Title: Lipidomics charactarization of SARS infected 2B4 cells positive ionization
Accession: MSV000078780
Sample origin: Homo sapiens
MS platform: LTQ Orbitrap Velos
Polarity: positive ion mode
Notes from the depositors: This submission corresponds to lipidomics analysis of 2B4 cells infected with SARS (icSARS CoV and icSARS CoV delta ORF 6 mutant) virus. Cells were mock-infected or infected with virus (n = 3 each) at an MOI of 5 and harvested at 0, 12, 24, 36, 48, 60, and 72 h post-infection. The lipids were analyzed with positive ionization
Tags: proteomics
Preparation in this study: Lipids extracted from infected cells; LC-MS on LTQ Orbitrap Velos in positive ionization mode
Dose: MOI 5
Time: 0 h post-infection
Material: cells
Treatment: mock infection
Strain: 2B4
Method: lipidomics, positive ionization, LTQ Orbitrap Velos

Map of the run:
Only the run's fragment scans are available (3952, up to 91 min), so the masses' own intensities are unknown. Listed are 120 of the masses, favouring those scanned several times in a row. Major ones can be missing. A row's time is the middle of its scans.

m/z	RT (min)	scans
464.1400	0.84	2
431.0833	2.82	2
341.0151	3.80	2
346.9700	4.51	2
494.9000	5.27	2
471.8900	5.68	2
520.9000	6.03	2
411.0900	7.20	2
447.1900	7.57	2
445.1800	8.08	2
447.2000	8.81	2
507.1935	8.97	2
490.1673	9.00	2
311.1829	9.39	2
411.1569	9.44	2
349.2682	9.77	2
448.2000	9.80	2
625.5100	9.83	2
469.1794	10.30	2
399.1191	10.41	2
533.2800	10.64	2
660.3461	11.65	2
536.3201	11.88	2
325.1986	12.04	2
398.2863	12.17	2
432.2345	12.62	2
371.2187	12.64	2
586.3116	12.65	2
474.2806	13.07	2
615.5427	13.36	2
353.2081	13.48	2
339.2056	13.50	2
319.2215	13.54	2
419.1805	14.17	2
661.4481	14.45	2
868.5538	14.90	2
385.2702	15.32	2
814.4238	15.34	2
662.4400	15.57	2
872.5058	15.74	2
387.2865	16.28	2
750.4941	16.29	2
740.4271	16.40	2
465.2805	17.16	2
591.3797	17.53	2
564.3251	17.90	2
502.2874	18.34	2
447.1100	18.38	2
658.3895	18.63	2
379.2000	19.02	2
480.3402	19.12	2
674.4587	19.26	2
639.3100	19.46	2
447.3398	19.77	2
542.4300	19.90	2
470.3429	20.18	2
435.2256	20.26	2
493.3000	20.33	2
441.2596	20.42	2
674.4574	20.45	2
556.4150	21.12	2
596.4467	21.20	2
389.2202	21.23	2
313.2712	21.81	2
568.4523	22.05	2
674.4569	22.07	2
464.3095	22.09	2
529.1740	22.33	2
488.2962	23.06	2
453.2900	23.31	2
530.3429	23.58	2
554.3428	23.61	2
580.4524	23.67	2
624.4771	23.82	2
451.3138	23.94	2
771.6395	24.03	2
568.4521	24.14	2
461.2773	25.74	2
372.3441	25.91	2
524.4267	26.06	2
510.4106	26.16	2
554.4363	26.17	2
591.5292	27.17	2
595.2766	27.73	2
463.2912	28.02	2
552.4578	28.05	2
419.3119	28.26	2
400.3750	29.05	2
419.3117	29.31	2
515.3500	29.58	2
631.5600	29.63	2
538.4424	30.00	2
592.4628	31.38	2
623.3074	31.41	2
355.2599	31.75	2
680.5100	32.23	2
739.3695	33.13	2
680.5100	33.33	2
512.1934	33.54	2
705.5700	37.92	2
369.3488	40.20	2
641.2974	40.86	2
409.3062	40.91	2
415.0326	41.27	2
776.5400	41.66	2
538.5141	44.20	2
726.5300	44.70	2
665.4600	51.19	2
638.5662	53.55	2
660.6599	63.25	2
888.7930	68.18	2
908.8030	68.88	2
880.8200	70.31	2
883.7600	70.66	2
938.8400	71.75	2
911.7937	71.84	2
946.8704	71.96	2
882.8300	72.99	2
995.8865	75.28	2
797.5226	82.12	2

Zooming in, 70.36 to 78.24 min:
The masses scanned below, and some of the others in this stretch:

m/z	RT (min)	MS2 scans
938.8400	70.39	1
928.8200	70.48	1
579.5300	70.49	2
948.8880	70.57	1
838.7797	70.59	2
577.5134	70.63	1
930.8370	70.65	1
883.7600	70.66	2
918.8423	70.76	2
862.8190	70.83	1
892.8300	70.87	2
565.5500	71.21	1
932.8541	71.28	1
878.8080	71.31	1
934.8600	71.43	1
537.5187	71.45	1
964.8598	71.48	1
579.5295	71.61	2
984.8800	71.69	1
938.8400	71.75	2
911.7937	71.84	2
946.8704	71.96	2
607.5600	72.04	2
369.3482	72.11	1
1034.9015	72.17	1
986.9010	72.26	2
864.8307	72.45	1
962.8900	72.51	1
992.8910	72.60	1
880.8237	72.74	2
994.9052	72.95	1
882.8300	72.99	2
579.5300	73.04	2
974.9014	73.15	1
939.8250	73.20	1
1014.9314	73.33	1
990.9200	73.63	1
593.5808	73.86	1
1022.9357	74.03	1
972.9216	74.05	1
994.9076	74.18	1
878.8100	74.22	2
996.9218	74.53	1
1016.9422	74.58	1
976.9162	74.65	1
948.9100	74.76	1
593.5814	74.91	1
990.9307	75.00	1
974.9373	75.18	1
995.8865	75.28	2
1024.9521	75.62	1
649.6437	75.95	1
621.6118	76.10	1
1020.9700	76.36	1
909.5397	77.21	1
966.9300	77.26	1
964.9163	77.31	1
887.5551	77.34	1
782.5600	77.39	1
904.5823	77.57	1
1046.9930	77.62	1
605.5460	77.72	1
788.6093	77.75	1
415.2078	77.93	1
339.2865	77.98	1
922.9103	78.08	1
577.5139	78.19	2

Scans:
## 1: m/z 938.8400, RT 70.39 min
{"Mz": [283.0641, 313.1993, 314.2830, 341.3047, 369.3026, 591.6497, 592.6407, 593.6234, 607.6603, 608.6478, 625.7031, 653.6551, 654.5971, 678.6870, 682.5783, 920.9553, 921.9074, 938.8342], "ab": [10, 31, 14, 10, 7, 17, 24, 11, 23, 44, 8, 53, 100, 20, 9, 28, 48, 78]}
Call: Ion formula probably C61H110NO5+. The selected precursor is its M+2 isotope peak. Confidence 0.58.

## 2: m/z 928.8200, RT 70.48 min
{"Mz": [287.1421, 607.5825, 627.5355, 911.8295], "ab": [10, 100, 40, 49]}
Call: Ion formula probably C59H110NO6+. This scan alone may not settle the call. Confidence 0.73.
Fragment ions:
  287.1421 C21H19O+

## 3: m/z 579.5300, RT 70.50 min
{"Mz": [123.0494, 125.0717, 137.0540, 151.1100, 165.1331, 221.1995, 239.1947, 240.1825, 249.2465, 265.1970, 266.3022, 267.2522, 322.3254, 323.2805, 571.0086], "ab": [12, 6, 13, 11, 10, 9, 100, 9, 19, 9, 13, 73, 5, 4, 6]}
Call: Ion formula C37H71O4+; adduct and structure open. This scan alone may not settle the call.

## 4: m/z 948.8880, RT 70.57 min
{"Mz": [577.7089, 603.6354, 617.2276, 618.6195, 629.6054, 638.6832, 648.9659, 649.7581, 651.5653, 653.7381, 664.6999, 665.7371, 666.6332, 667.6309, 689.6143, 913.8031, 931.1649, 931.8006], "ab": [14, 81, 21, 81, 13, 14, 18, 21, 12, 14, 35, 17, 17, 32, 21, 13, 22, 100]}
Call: Ion formula probably C60H118NO6+.

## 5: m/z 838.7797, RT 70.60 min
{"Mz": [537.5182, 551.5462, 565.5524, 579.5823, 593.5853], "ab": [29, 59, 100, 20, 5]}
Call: Ion formula probably C52H104NO6+.
Fragment ions:
  593.5853 C39H77O3+
  565.5524 C37H73O3+
  537.5182 C35H69O3+

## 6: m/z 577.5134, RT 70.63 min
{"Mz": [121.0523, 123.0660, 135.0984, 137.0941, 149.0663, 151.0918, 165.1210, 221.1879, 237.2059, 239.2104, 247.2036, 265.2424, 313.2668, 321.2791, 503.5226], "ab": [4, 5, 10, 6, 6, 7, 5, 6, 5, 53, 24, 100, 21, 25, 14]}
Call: Ion formula C37H69O4+; adduct and structure open. This scan alone may not settle the call.

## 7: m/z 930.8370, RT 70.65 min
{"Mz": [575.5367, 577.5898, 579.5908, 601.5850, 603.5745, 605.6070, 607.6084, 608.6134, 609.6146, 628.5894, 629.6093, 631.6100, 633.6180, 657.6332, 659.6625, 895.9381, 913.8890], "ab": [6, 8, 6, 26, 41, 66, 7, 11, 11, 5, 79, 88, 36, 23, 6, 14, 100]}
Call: Ion formula probably C59H112NO6+.

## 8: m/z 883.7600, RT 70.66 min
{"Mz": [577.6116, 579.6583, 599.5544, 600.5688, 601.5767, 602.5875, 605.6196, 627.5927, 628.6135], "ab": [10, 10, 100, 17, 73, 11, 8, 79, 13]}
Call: Ion formula probably C55H104NaO6+. This scan alone may not settle the call.

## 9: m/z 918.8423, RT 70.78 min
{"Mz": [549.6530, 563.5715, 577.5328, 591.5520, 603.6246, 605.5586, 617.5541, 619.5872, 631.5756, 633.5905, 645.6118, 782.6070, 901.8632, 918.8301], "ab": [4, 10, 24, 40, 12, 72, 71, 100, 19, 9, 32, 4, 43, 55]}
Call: Ion formula probably C58H112NO6+. Confidence 0.71.
Fragment ions:
  645.6118 C43H81O3+
  563.5715 C38H75O2+

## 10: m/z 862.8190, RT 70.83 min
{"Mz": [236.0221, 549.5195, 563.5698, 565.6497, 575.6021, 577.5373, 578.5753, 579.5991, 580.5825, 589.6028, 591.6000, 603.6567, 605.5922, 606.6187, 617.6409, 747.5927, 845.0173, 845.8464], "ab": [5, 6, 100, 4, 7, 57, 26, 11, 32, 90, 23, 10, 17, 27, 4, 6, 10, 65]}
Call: Ion formula probably C55H108NO5+. This scan alone may not settle the call.

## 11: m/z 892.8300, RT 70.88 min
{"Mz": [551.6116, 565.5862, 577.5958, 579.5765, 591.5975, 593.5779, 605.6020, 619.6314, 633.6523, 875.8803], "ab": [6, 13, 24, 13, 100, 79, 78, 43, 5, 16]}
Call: Ion formula probably C56H110NO6+. This scan alone may not settle the call.

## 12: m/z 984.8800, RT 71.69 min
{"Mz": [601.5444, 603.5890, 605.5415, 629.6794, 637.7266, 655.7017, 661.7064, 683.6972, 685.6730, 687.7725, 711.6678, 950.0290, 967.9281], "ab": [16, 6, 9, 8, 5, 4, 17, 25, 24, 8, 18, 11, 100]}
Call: Ion formula probably C63H116NO6+. The selected precursor is its M+2 isotope peak.

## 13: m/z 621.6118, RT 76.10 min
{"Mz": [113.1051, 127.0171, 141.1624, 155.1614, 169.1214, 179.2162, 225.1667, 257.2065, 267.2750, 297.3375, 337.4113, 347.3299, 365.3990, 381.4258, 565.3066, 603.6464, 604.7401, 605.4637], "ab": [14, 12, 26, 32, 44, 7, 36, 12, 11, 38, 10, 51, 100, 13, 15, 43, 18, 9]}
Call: Fragments with one fitting formula: 169.1214 C10H17O2+, 141.1624 C10H21+.

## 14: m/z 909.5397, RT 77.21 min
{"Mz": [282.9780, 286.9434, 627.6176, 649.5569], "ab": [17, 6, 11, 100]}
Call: Probably PI 38:4, C47H83O13P, as [M+Na]+. This scan alone may not settle the call. Confidence 0.75.
Fragment ions:
  649.5569 C37H77O8+

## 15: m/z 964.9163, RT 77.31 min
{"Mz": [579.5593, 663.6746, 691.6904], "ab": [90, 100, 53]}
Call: Ion formula C61H122NO6+; adduct and structure open. This scan alone may not settle the call.

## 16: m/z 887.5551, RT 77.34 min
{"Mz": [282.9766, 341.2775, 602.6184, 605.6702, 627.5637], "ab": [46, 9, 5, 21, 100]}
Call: Ion C45H85NaO13P+, likely [M+Na]+ of C45H85O13P; structure open. Confidence 0.91. Class: Glycerophospholipids. This scan alone may not settle the call.
Fragment ions:
  341.2775 C22H38NaO+

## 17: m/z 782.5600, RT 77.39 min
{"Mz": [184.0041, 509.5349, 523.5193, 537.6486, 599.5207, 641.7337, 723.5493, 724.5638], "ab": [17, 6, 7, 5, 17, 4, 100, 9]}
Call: A weak lead: PC 34:1, C42H82NO8P, [M+Na]+. This scan alone may not settle the call. Confidence 0.50.

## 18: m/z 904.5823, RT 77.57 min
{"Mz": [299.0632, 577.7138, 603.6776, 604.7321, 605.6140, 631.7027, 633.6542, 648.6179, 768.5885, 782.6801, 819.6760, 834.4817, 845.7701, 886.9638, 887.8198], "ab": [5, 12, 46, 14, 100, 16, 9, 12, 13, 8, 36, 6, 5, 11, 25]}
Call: Ion formula probably C47H87NO13P+.

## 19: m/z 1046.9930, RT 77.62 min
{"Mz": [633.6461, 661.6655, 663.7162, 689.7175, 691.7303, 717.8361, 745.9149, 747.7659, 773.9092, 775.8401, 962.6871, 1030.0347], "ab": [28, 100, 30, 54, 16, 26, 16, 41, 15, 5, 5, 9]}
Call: Ion formula probably C67H132NO6+. This scan alone may not settle the call.

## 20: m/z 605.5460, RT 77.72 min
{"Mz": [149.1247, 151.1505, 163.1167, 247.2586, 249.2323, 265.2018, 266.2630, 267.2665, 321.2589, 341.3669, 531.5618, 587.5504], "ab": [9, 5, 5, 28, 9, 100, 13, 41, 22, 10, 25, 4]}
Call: Ion formula probably C39H73O4+. This scan alone may not settle the call.

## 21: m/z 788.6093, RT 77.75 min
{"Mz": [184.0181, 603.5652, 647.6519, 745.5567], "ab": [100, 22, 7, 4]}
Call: Ion formula probably C44H87NO8P+. This scan alone may not settle the call. Some main peaks are unassigned, so the spectrum may be mixed.

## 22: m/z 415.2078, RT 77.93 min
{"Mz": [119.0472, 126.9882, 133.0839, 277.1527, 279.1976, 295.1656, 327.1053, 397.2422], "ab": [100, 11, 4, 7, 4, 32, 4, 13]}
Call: Ion formula probably C24H31O6+. Some main peaks are unassigned, so the spectrum may be mixed.

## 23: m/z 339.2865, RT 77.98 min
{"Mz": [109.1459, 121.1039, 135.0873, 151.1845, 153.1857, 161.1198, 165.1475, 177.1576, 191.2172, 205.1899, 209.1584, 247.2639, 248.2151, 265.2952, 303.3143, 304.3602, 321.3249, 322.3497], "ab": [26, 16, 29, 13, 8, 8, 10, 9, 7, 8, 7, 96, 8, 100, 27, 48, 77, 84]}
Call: Ion formula C21H39O3+; adduct and structure open. This scan alone may not settle the call. Some main peaks are unassigned, so the spectrum may be mixed.

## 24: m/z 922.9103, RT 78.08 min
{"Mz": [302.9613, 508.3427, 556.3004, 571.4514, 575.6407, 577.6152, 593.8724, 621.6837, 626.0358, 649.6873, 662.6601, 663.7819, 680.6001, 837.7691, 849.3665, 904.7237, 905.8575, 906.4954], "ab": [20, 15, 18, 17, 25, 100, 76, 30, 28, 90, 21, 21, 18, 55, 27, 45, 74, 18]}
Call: Ion formula probably C59H120NO5+. This scan alone may not settle the call.

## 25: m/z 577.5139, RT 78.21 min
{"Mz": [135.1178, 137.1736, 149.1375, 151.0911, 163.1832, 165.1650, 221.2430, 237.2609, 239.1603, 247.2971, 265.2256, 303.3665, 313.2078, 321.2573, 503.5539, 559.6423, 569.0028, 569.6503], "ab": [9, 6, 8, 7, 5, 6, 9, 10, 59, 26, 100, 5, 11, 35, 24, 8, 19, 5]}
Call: Ion formula C37H69O4+; adduct and structure open. This scan alone may not settle the call.

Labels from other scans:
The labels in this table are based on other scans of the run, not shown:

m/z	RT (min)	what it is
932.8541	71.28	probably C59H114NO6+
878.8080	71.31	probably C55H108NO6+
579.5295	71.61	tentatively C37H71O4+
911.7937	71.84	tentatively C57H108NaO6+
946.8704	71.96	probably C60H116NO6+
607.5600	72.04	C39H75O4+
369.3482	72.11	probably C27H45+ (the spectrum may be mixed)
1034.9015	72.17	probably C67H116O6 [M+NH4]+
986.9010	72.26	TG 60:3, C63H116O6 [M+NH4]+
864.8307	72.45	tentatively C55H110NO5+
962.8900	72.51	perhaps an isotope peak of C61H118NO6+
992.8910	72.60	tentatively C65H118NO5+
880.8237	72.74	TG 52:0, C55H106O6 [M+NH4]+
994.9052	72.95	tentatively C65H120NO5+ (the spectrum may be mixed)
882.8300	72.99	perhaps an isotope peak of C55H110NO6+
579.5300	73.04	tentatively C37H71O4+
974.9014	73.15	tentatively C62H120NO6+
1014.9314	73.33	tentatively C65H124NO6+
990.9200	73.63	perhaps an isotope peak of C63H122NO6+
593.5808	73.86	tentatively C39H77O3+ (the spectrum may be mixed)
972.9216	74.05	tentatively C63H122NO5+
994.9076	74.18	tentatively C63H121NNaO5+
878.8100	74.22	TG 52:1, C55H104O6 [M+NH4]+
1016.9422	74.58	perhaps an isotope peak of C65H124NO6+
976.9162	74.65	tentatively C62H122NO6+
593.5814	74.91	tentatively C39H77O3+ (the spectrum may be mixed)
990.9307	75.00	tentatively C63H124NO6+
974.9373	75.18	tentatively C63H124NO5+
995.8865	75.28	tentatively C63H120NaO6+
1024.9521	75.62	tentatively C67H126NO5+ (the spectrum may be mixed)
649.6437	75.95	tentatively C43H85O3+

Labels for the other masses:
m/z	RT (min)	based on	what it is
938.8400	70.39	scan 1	perhaps an isotope peak of C61H110NO5+
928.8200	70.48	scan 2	tentatively C59H110NO6+
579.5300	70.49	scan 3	probably C37H71O4+
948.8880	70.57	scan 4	tentatively C60H118NO6+
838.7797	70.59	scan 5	tentatively C52H104NO6+
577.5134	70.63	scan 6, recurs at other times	probably C37H69O4+ (perhaps background, or a peak's tail)
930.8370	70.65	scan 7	tentatively C59H112NO6+
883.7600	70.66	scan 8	tentatively C55H104NaO6+
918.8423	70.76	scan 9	tentatively C58H112NO6+
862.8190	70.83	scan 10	tentatively C55H108NO5+
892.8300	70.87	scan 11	tentatively C56H110NO6+
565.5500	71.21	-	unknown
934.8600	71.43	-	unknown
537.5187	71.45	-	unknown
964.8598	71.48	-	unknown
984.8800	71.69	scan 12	perhaps an isotope peak of C63H116NO6+
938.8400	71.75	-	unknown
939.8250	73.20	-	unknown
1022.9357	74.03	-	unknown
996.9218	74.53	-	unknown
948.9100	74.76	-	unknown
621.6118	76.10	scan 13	unknown
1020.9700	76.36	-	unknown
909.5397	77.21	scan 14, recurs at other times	likely PI 38:4, C47H83O13P [M+Na]+ (perhaps background, or a peak's tail)
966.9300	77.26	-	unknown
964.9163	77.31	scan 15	probably C61H122NO6+
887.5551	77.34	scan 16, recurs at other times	probably C45H85O13P [M+Na]+ (perhaps background, or a peak's tail)
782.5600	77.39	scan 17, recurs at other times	tentatively PC 34:1, C42H82NO8P [M+Na]+ (perhaps background, or a peak's tail)
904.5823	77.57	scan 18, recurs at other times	tentatively C47H87NO13P+ (perhaps background, or a peak's tail)
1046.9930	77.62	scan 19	tentatively C67H132NO6+
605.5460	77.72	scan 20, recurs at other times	tentatively C39H73O4+ (perhaps background, or a peak's tail)
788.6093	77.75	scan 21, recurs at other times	tentatively C44H87NO8P+ (the spectrum may be mixed) (perhaps background, or a peak's tail)
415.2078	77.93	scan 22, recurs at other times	tentatively C24H31O6+ (the spectrum may be mixed) (perhaps background, or a peak's tail)
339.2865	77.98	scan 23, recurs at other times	probably C21H39O3+ (the spectrum may be mixed) (perhaps background, or a peak's tail)
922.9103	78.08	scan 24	tentatively C59H120NO5+
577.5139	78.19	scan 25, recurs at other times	probably C37H69O4+ (perhaps background, or a peak's tail)